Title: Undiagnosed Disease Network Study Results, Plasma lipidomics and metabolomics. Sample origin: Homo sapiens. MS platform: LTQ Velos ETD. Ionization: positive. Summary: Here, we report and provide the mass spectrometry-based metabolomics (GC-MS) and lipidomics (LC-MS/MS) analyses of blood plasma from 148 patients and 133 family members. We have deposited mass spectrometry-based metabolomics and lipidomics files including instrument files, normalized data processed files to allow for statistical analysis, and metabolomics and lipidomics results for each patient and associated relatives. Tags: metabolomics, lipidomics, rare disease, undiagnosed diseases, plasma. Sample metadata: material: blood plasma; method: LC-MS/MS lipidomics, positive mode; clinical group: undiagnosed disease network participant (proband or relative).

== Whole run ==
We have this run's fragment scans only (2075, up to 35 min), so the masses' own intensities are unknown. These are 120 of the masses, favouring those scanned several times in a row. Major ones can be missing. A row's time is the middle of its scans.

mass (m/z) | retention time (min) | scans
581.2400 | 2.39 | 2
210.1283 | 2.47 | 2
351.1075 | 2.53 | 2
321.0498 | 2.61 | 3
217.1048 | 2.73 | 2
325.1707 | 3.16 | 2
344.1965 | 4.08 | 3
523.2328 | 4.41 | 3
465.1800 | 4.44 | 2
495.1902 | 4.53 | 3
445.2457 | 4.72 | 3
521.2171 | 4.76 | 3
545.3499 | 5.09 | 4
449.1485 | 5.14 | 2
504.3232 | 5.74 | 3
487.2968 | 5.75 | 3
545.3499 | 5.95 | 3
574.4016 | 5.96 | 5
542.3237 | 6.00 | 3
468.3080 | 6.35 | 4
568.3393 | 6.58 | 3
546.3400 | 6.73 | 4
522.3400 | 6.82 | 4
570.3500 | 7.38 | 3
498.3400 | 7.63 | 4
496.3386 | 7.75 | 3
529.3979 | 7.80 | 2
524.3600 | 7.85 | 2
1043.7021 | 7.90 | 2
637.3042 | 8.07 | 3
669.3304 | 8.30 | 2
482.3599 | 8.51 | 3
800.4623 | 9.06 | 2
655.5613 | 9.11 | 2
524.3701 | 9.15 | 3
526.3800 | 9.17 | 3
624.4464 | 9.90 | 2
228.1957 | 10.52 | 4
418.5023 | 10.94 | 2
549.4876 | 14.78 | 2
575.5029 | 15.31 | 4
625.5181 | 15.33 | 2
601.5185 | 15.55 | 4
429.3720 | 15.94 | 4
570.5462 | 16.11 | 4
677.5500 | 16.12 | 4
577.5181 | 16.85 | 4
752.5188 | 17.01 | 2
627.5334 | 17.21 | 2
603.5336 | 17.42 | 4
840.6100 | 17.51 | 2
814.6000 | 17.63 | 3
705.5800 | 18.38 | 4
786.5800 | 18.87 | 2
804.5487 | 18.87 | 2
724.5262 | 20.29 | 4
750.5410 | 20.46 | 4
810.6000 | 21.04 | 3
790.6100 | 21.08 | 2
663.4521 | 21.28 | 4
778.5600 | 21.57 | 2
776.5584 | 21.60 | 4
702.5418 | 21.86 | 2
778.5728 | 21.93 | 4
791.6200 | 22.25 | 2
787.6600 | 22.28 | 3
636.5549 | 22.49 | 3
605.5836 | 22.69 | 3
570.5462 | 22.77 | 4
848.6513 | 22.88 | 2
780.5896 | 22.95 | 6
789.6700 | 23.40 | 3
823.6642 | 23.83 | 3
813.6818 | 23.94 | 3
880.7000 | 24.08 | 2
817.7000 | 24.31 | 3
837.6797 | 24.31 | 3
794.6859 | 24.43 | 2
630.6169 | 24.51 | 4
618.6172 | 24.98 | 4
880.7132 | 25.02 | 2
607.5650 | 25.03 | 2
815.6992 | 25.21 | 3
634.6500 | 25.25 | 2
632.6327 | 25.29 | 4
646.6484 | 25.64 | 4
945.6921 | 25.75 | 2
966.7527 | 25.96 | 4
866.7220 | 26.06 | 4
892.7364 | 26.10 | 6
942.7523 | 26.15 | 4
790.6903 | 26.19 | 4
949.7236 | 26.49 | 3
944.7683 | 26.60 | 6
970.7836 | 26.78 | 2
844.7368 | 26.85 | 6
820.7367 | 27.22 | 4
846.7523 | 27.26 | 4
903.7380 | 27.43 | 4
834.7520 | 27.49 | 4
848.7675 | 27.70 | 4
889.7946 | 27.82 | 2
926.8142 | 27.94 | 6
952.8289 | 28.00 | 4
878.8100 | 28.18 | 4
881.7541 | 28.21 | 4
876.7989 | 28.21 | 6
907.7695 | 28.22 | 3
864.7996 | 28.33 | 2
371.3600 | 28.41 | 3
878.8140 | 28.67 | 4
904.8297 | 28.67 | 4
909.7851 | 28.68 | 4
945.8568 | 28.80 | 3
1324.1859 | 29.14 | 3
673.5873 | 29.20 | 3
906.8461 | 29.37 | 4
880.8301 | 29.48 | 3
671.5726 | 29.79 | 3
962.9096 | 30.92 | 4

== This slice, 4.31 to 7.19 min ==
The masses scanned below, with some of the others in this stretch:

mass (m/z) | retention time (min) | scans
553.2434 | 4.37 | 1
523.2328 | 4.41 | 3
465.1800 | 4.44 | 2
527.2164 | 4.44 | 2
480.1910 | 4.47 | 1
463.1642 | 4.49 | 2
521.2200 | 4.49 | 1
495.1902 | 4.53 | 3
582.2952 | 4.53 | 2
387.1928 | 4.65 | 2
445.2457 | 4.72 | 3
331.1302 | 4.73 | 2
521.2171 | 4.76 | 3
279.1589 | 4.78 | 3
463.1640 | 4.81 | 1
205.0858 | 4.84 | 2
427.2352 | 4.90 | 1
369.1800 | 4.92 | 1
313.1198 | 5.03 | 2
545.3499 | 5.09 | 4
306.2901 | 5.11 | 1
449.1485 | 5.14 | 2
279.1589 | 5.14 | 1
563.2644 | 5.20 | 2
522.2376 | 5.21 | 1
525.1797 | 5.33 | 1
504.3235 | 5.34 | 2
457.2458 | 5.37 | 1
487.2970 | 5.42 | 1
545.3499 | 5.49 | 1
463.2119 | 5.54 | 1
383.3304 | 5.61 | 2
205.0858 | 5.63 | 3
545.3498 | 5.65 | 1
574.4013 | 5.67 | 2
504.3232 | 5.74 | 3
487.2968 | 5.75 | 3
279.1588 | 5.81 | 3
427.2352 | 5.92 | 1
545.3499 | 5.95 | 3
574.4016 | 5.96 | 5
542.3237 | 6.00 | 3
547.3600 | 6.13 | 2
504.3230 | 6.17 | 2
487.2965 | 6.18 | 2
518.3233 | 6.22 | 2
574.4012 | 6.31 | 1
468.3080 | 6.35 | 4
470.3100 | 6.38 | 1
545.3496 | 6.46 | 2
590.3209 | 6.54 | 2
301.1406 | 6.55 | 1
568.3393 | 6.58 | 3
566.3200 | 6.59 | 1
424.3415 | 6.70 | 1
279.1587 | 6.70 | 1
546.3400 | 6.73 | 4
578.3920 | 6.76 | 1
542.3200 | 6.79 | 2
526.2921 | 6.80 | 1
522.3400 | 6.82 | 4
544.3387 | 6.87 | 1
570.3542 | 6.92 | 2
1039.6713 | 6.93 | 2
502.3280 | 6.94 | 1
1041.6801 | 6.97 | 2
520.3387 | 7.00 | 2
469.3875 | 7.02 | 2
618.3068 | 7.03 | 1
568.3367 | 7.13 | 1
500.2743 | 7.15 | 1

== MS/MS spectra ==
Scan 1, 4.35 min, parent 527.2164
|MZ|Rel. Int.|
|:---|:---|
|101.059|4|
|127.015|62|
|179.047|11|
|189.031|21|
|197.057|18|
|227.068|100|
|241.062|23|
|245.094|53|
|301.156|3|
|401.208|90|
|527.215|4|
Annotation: Ion C22H41O10P2+, likely [M+H]+ of C22H40O10P2; structure open.
Structure candidates for C22H40O10P2 [M+H]+, most likely first: COP(=O)(OC)OCC(CO)(CO)COP(=O)(OC)Oc1ccc(C(C)(C)C)cc1C(C)(C)C (in silico): 0.14; not listed: 0.86
Peak formulas, by exact mass: 127.015 = C2H8O4P+; 179.047 = C6H12O4P+; 189.031 = C7H10O4P+; 197.057 = C6H14O5P+; 227.068 = C7H16O6P+; 241.062 = C11H14O4P+; 245.094 = C11H18O4P+; 401.208 = C20H34O6P+; 527.215 = C22H41O10P2+ (precursor)

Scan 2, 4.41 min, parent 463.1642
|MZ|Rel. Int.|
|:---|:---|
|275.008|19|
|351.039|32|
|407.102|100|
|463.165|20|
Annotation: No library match. Formula candidates: C20H33O8P2+ 0.15. Precursor loses C4H8 to 407.102.

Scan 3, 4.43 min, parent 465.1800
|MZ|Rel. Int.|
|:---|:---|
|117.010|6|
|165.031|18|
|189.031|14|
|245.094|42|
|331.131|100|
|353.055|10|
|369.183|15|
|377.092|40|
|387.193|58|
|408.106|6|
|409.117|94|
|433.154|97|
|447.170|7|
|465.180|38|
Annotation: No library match. Formula candidates: C20H35O8P2+ 0.33. Precursor loses CH4O to 433.154, C4H8 to 409.117.

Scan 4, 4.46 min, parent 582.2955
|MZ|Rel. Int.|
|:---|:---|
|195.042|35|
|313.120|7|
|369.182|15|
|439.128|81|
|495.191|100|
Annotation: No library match. Formula candidates: C35H40N3O5+ 0.17.

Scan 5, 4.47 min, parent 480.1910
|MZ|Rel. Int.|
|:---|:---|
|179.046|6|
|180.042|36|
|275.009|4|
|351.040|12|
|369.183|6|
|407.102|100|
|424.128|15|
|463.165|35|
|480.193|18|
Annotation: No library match. Formula candidates: C29H26N3O4+ 0.79; C24H31N3NaO4S+ 0.10. If C29H26N3O4+: fragment formulas: 463.165 C29H23N2O4+, 424.128 C25H18N3O4+, 407.102 C25H15N2O4+. Precursor loses NH3 to 463.165, C4H8 to 424.128.

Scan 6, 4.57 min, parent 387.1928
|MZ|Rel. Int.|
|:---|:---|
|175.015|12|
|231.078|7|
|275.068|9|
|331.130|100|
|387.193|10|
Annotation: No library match. Formula candidates: C19H32O6P+ 0.22. Precursor loses C4H8 to 331.130.

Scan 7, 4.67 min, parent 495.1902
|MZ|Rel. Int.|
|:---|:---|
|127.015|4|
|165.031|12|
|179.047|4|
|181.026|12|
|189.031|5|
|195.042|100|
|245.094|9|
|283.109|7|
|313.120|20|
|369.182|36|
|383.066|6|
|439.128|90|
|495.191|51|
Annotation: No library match. Formula candidates: C21H37O9P2+ 0.81. Top candidate: [M+H]+ of C21H36O9P2. If C21H37O9P2+: assigned product ions: 439.128 C17H29O9P2+, 383.066 C13H21O9P2+, 369.182 C19H30O5P+, 313.120 C15H22O5P+, 283.109 C14H20O4P+, 245.094 C11H18O4P+, 195.042 C6H12O5P+, 189.031 C7H10O4P+, 181.026 C5H10O5P+, 179.047 C6H12O4P+, 165.031 C5H10O4P+. Precursor loses C4H8 to 439.128.

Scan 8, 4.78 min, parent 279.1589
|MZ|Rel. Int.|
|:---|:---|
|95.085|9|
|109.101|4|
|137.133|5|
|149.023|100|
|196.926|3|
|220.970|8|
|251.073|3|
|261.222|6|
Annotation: [M+H]+ of C16H22O4; a weak lead is Dibutyl phthalate, CCCCOC(=O)c1ccccc1C(=O)OCCCC or something close to it. Class: Benzene and substituted derivatives.
Peak formulas, by exact mass: 95.085 = C7H11+; 109.101 = C8H13+; 137.133 = C10H17+; 149.023 = C8H5O3+

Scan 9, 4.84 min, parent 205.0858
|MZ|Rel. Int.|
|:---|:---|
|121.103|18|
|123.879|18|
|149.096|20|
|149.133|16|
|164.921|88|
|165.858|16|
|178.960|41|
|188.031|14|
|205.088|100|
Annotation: Likely inorganic or metal-containing ion. A better scan would help confirm this.

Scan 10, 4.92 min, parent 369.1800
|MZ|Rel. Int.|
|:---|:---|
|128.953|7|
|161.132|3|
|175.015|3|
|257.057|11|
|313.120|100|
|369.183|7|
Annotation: Best ion formula, uncertain: C21H25N2O4+. A better scan would help confirm this.

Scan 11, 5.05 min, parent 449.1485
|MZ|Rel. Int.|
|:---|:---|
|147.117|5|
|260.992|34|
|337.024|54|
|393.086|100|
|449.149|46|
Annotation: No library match. Formula candidates: C19H31O8P2+ 0.19; C24H27NaO5P+ 0.09. Precursor loses C4H8 to 393.086.

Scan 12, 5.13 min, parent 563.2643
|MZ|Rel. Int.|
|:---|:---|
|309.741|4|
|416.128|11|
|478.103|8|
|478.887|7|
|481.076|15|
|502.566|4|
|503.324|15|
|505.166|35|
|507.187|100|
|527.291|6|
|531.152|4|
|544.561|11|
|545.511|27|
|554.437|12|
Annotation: Best ion formula, uncertain: C34H35N4O4+. A better scan would help confirm this. Some main peaks are unassigned, so the spectrum may be mixed.

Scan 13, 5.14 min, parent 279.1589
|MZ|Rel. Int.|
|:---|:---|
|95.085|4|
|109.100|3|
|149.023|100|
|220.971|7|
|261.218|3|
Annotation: Ion formula C16H23O4+; adduct and structure open. Class: Benzene and substituted derivatives. A better scan would help confirm this.
Structure candidates for C16H22O4 [M+H]+, most likely first: Diisobutyl phthalate, CC(C)COC(=O)c1ccccc1C(=O)OCC(C)C: 0.23; Octyl hydrogen phthalate, CCCCCCCCOC(=O)c1ccccc1C(=O)O: 0.06; Dibutyl phthalate, CCCCOC(=O)c1ccccc1C(=O)OCCCC: 0.05; not listed: 0.66
Peak formulas, by exact mass: 149.023 = C8H5O3+

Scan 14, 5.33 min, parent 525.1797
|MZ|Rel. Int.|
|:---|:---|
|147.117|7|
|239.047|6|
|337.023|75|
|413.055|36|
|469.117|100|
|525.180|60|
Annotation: Best ion formula, uncertain: C25H35O8P2+.
Structure candidates for C25H34O8P2 [M+H]+, most likely first: CC(C)(C)c1ccc(OP2(=O)OCC3(COP(=O)(Oc4ccccc4)OC3)CO2)c(C(C)(C)C)c1 (in silico): 0.13; not listed: 0.87
Peak formulas, by exact mass: 147.117 = C11H15+; 239.047 = C11H12O4P+; 337.023 = C11H15O8P2+; 413.055 = C17H19O8P2+; 469.117 = C21H27O8P2+ (loss of C4H8); 525.180 = C25H35O8P2+ (precursor)

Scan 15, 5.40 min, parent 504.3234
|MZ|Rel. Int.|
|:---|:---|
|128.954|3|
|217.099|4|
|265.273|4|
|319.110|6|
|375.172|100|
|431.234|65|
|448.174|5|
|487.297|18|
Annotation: Best ion formula, uncertain: C29H47NO4P+.
Structure candidates for C29H43O4P [M+NH4]+, most likely first: CC(C)(C)c1cc2c(c(C(C)(C)C)c1)OP(=O)(O)Oc1c(cc(C(C)(C)C)cc1C(C)(C)C)C2: 0.47; not listed: 0.53
Peak formulas, by exact mass: 319.110 = C17H20O4P+; 375.172 = C21H28O4P+; 431.234 = C25H36O4P+ (loss of C4H11N); 487.297 = C29H44O4P+ (loss of NH3)

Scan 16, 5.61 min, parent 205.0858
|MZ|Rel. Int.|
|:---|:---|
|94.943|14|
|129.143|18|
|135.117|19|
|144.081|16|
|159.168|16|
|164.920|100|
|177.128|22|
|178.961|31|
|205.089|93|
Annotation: Best ion formula, uncertain: C12H13O3+. A better scan would help confirm this.

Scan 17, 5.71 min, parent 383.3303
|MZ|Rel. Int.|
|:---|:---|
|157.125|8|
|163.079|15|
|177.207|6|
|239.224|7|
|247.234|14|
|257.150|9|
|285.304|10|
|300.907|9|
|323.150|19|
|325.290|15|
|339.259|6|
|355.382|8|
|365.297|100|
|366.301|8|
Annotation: Best ion formula, uncertain: C27H43O+. A better scan would help confirm this.

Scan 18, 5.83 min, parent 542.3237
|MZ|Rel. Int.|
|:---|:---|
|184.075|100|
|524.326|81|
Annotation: Likely the lipid LPC 20:5 (C28H48NO7P, [M+H]+).
Peak formulas, by exact mass: 184.075 = C12H10NO+

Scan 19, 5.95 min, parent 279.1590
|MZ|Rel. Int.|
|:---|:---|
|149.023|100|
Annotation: Ion C16H23O4+, likely [M+H]+ of C16H22O4; structure open. Class: Benzene and substituted derivatives. A better scan would help confirm this.
Structure candidates for C16H22O4 [M+H]+, most likely first: Dibutyl phthalate, CCCCOC(=O)c1ccccc1C(=O)OCCCC: 0.29; Octyl hydrogen phthalate, CCCCCCCCOC(=O)c1ccccc1C(=O)O: 0.06; Diisobutyl phthalate, CC(C)COC(=O)c1ccccc1C(=O)OCC(C)C: 0.05; not listed: 0.60
Peak formulas, by exact mass: 149.023 = C8H5O3+

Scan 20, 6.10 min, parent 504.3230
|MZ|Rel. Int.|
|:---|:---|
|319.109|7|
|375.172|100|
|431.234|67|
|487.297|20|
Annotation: Best ion formula, uncertain: C29H47NO4P+.
Structure candidates for C29H43O4P [M+NH4]+, most likely first: CC(C)(C)c1cc2c(c(C(C)(C)C)c1)OP(=O)(O)Oc1c(cc(C(C)(C)C)cc1C(C)(C)C)C2: 0.47; not listed: 0.53
Peak formulas, by exact mass: 319.109 = C17H20O4P+; 375.172 = C21H28O4P+; 431.234 = C25H36O4P+ (loss of C4H11N); 487.297 = C29H44O4P+ (loss of NH3)

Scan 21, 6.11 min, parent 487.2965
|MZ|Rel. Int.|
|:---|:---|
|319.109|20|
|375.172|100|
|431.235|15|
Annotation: Tentatively CC(C)(C)c1cc2c(c(C(C)(C)C)c1)OP(=O)(O)Oc1c(cc(C(C)(C)C)cc1C(C)(C)C)C2 (C29H43O4P, [M+H]+). Class: Organic phosphoric acids and derivatives.
Structure candidates for C29H43O4P [M+H]+, most likely first: CC(C)(C)c1cc2c(c(C(C)(C)C)c1)OP(=O)(O)Oc1c(cc(C(C)(C)C)cc1C(C)(C)C)C2: 0.54; CC(C)(C)c1ccc2c(C(C)(C)C)c1Cc1c(C(C)(C)C)ccc(c1C(C)(C)C)OP(=O)(O)O2: 0.04; COP1(=O)Oc2c(cc(C(C)(C)C)cc2C(C)(C)C)-c2cc(C(C)(C)C)cc(C(C)(C)C)c2O1: 0.04; CC(C)(C)c1cc2c(c(C(C)(C)C)c1)Cc1c(cc(C(C)(C)C)cc1C(C)(C)C)OP(=O)(O)O2: 0.04; not listed: 0.34
Peak formulas, by exact mass: 319.109 = C17H20O4P+; 375.172 = C21H28O4P+; 431.235 = C25H36O4P+ (loss of C4H8)

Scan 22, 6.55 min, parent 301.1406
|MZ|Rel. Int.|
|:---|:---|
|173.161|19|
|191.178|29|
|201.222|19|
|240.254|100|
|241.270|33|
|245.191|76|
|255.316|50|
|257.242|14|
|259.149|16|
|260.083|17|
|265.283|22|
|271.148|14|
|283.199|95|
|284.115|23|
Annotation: Ion formula C16H22NaO4+; adduct and structure open. Another ion of the same compound would help confirm this. Some main peaks are unassigned, so the spectrum may be mixed.

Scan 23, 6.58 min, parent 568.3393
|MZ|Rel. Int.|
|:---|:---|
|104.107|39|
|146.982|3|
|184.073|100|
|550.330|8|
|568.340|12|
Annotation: Likely the lipid LPC 22:6 (C30H50NO7P, [M+H]+).
Peak formulas, by exact mass: 104.107 = C5H14NO+; 184.073 = C5H15NO4P+; 550.330 = C30H49NO6P+ (loss of H2O); 568.340 = C30H51NO7P+ (precursor)

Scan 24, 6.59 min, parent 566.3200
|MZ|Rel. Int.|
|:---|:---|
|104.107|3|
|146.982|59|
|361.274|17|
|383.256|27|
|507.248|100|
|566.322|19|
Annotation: Likely the lipid LPC 20:4 (C28H50NO7P, [M+Na]+).
Peak formulas, by exact mass: 146.982 = C2H5NaO4P+; 361.274 = C23H37O3+; 507.248 = C25H41NaO7P+ (loss of C3H9N); 566.322 = C28H50NNaO7P+ (precursor)

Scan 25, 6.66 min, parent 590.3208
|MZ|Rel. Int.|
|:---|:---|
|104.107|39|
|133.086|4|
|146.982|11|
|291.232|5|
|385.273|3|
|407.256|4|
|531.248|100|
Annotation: Comes out with scan 23, and together they fit one molecule, C30H50NO7P, as [M+H]+ there and [M+Na]+ here. A weak lead: LPC 22:6, C30H50NO7P, [M+Na]+.
Peak formulas, by exact mass: 104.107 = C5H14NO+; 146.982 = C2H5NaO4P+; 291.232 = C19H31O2+; 531.248 = C27H41NaO7P+ (loss of C3H9N)

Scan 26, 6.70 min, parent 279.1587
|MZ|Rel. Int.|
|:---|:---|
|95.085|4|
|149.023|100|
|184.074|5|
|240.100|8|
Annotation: [M+H]+ of C16H22O4; a weak lead is Dibutyl phthalate, CCCCOC(=O)c1ccccc1C(=O)OCCCC or something close to it. Class: Benzene and substituted derivatives.
Peak formulas, by exact mass: 149.023 = C8H5O3+

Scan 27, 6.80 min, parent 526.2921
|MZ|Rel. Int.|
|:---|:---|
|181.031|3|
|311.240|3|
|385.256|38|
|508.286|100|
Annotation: Best ion formula, uncertain: C30H36N7O2+. A better scan would help confirm this.

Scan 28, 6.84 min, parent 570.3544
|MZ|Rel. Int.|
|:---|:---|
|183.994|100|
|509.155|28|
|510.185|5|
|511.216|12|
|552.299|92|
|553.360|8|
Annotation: Best ion formula, uncertain: C30H53NO7P+. A better scan would help confirm this. Some main peaks are unassigned, so the spectrum may be mixed.

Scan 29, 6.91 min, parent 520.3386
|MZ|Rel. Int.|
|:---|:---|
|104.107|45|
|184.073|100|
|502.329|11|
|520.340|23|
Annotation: Fragments are those of a lysophosphatidylcholine. Mass fits LPC 18:2, C26H50NO7P, as [M+H]+. Double-bond position and branching are not determined.
Peak formulas, by exact mass: 104.107 = C5H14NO+; 184.073 = C5H15NO4P+; 502.329 = C26H49NO6P+ (loss of H2O); 520.340 = C26H51NO7P+ (precursor)

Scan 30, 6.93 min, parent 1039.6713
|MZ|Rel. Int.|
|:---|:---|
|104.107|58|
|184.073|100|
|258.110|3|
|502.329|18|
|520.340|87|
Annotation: Appears at about the same time as scan 29, and together they fit one molecule, C26H50NO7P, as [M+H]+ there and [2M+H]+ here. So this ion is probably C52H101N2O14P2+.
Peak formulas, by exact mass: 104.107 = C5H14NO+; 184.073 = C5H15NO4P+

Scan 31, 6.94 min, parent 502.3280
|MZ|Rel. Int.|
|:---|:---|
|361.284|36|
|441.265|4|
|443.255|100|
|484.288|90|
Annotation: Best ion formula, uncertain: C26H49NO6P+. A better scan would help confirm this.

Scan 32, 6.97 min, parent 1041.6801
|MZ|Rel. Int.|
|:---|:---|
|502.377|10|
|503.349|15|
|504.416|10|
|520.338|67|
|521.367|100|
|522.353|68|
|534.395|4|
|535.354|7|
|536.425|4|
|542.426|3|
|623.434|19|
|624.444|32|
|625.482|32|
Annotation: Best ion formula, uncertain: C52H101N2O14P2+. What was isolated is the M+2 isotope of that ion.

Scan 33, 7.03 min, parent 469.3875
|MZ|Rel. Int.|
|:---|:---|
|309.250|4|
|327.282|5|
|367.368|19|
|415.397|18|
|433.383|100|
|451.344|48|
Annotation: Best ion formula, uncertain: C28H53O5+. A better scan would help confirm this. Some main peaks are unassigned, so the spectrum may be mixed.

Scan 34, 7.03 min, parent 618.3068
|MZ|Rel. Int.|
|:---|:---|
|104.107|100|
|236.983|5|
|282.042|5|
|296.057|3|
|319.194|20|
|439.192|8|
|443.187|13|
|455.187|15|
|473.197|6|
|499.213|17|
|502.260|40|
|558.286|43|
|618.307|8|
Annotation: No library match. Formula: undetermined. Precursor loses C2H4O2 to 558.286. Small ions: 104.107 C5H14NO+.

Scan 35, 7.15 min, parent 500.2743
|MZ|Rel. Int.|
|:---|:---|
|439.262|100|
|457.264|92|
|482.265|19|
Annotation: Best ion formula, uncertain: C23H44NNaO7P+. A better scan would help confirm this.

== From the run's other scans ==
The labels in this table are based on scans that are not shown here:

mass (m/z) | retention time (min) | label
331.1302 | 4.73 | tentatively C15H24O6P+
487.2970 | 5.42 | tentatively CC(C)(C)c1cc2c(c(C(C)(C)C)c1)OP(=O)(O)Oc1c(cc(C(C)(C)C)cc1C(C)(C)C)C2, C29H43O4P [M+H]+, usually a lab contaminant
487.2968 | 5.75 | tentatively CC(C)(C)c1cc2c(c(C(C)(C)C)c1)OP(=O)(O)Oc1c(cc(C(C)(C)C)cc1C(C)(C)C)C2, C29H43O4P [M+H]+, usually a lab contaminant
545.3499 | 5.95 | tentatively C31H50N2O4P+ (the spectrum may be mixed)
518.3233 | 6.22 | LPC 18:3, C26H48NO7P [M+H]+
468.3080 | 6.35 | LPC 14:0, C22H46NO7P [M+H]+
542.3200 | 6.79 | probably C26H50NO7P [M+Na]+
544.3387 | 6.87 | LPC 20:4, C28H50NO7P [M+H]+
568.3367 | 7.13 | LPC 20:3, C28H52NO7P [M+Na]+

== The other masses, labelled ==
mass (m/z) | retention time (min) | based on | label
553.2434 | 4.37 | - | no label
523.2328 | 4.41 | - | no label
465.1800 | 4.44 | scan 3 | no label
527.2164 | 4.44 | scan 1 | probably C22H40O10P2 [M+H]+
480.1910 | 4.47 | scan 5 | no label
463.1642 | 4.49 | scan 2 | no label
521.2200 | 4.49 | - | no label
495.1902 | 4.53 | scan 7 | no label
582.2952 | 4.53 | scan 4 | no label
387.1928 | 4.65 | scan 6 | no label
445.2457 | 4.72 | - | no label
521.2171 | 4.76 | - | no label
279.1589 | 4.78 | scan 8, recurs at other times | tentatively Dibutyl phthalate or an isomer, C16H22O4 [M+H]+, usually a lab contaminant (perhaps background, or a peak's tail)
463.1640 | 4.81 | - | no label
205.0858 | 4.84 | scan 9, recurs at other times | probably an inorganic or metal-containing ion (perhaps background, or a peak's tail)
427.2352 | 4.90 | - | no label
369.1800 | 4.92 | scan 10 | tentatively C21H25N2O4+
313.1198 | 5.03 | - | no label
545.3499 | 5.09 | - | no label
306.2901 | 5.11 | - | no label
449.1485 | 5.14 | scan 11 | no label
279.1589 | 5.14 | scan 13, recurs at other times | probably C16H23O4+ (perhaps background, or a peak's tail)
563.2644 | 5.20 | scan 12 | tentatively C34H35N4O4+ (the spectrum may be mixed)
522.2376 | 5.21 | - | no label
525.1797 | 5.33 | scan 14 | tentatively C25H35O8P2+
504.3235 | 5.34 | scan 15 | tentatively C29H47NO4P+
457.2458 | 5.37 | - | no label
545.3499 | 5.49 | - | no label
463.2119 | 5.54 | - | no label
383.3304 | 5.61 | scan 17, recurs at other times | tentatively C27H43O+ (perhaps background, or a peak's tail)
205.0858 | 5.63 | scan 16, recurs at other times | tentatively C12H13O3+ (perhaps background, or a peak's tail)
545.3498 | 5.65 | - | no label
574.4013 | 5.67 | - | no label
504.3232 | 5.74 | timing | probably [M+NH4]+ of the molecule that gives 487.2968 (C29H43O4P), usually a lab contaminant
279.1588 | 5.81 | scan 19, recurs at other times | probably C16H22O4 [M+H]+ (perhaps background, or a peak's tail)
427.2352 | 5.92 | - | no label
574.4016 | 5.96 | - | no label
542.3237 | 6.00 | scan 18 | likely LPC 20:5, C28H48NO7P [M+H]+
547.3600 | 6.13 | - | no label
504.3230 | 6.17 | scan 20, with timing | probably [M+NH4]+ of the molecule that gives 487.2965 (C29H43O4P), usually a lab contaminant
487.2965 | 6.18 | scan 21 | tentatively CC(C)(C)c1cc2c(c(C(C)(C)C)c1)OP(=O)(O)Oc1c(cc(C(C)(C)C)cc1C(C)(C)C)C2, C29H43O4P [M+H]+, usually a lab contaminant
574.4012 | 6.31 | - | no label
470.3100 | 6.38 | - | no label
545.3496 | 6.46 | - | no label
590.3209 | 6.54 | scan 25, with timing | probably [M+Na]+ of the molecule that gives 568.3393 (likely LPC 22:6)
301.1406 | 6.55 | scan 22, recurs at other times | probably C16H22NaO4+ (the spectrum may be mixed) (perhaps background, or a peak's tail)
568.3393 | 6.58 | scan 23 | likely LPC 22:6, C30H50NO7P [M+H]+
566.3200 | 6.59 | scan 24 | likely LPC 20:4, C28H50NO7P [M+Na]+
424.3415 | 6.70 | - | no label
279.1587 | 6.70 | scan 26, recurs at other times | tentatively Dibutyl phthalate or an isomer, C16H22O4 [M+H]+, usually a lab contaminant (perhaps background, or a peak's tail)
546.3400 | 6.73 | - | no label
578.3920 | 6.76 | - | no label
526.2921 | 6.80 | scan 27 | tentatively C30H36N7O2+
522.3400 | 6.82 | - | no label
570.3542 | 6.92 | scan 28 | tentatively C30H53NO7P+ (the spectrum may be mixed)
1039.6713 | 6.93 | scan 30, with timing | probably [2M+H]+ of the molecule that gives 520.3387 (LPC 18:2)
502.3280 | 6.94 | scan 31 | tentatively C26H49NO6P+
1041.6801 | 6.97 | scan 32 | perhaps an isotope peak of C52H101N2O14P2+
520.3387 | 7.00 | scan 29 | LPC 18:2, C26H50NO7P [M+H]+
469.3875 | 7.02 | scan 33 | tentatively C28H53O5+ (the spectrum may be mixed)
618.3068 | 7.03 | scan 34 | no label
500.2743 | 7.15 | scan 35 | tentatively C23H44NNaO7P+

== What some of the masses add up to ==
- At 5.75 min, 2 masses probably come from one molecule, tentatively CC(C)(C)c1cc2c(c(C(C)(C)C)c1)OP(=O)(O)Oc1c(cc(C(C)(C)C)cc1C(C)(C)C)C2 (C29H43O4P), usually a lab contaminant: 487.2968 [M+H]+ and 504.3232 [M+NH4]+.
- At 6.18 min, 2 masses probably come from one molecule, tentatively CC(C)(C)c1cc2c(c(C(C)(C)C)c1)OP(=O)(O)Oc1c(cc(C(C)(C)C)cc1C(C)(C)C)C2 (C29H43O4P), usually a lab contaminant: 487.2965 [M+H]+ and 504.3230 [M+NH4]+.
- At 6.58 min, 2 masses probably come from one molecule, likely LPC 22:6 (C30H50NO7P): 568.3393 [M+H]+ and 590.3209 [M+Na]+.
- At 7.00 min, 2 masses probably come from one molecule, LPC 18:2 (C26H50NO7P): 520.3387 [M+H]+ and 1039.6713 [2M+H]+.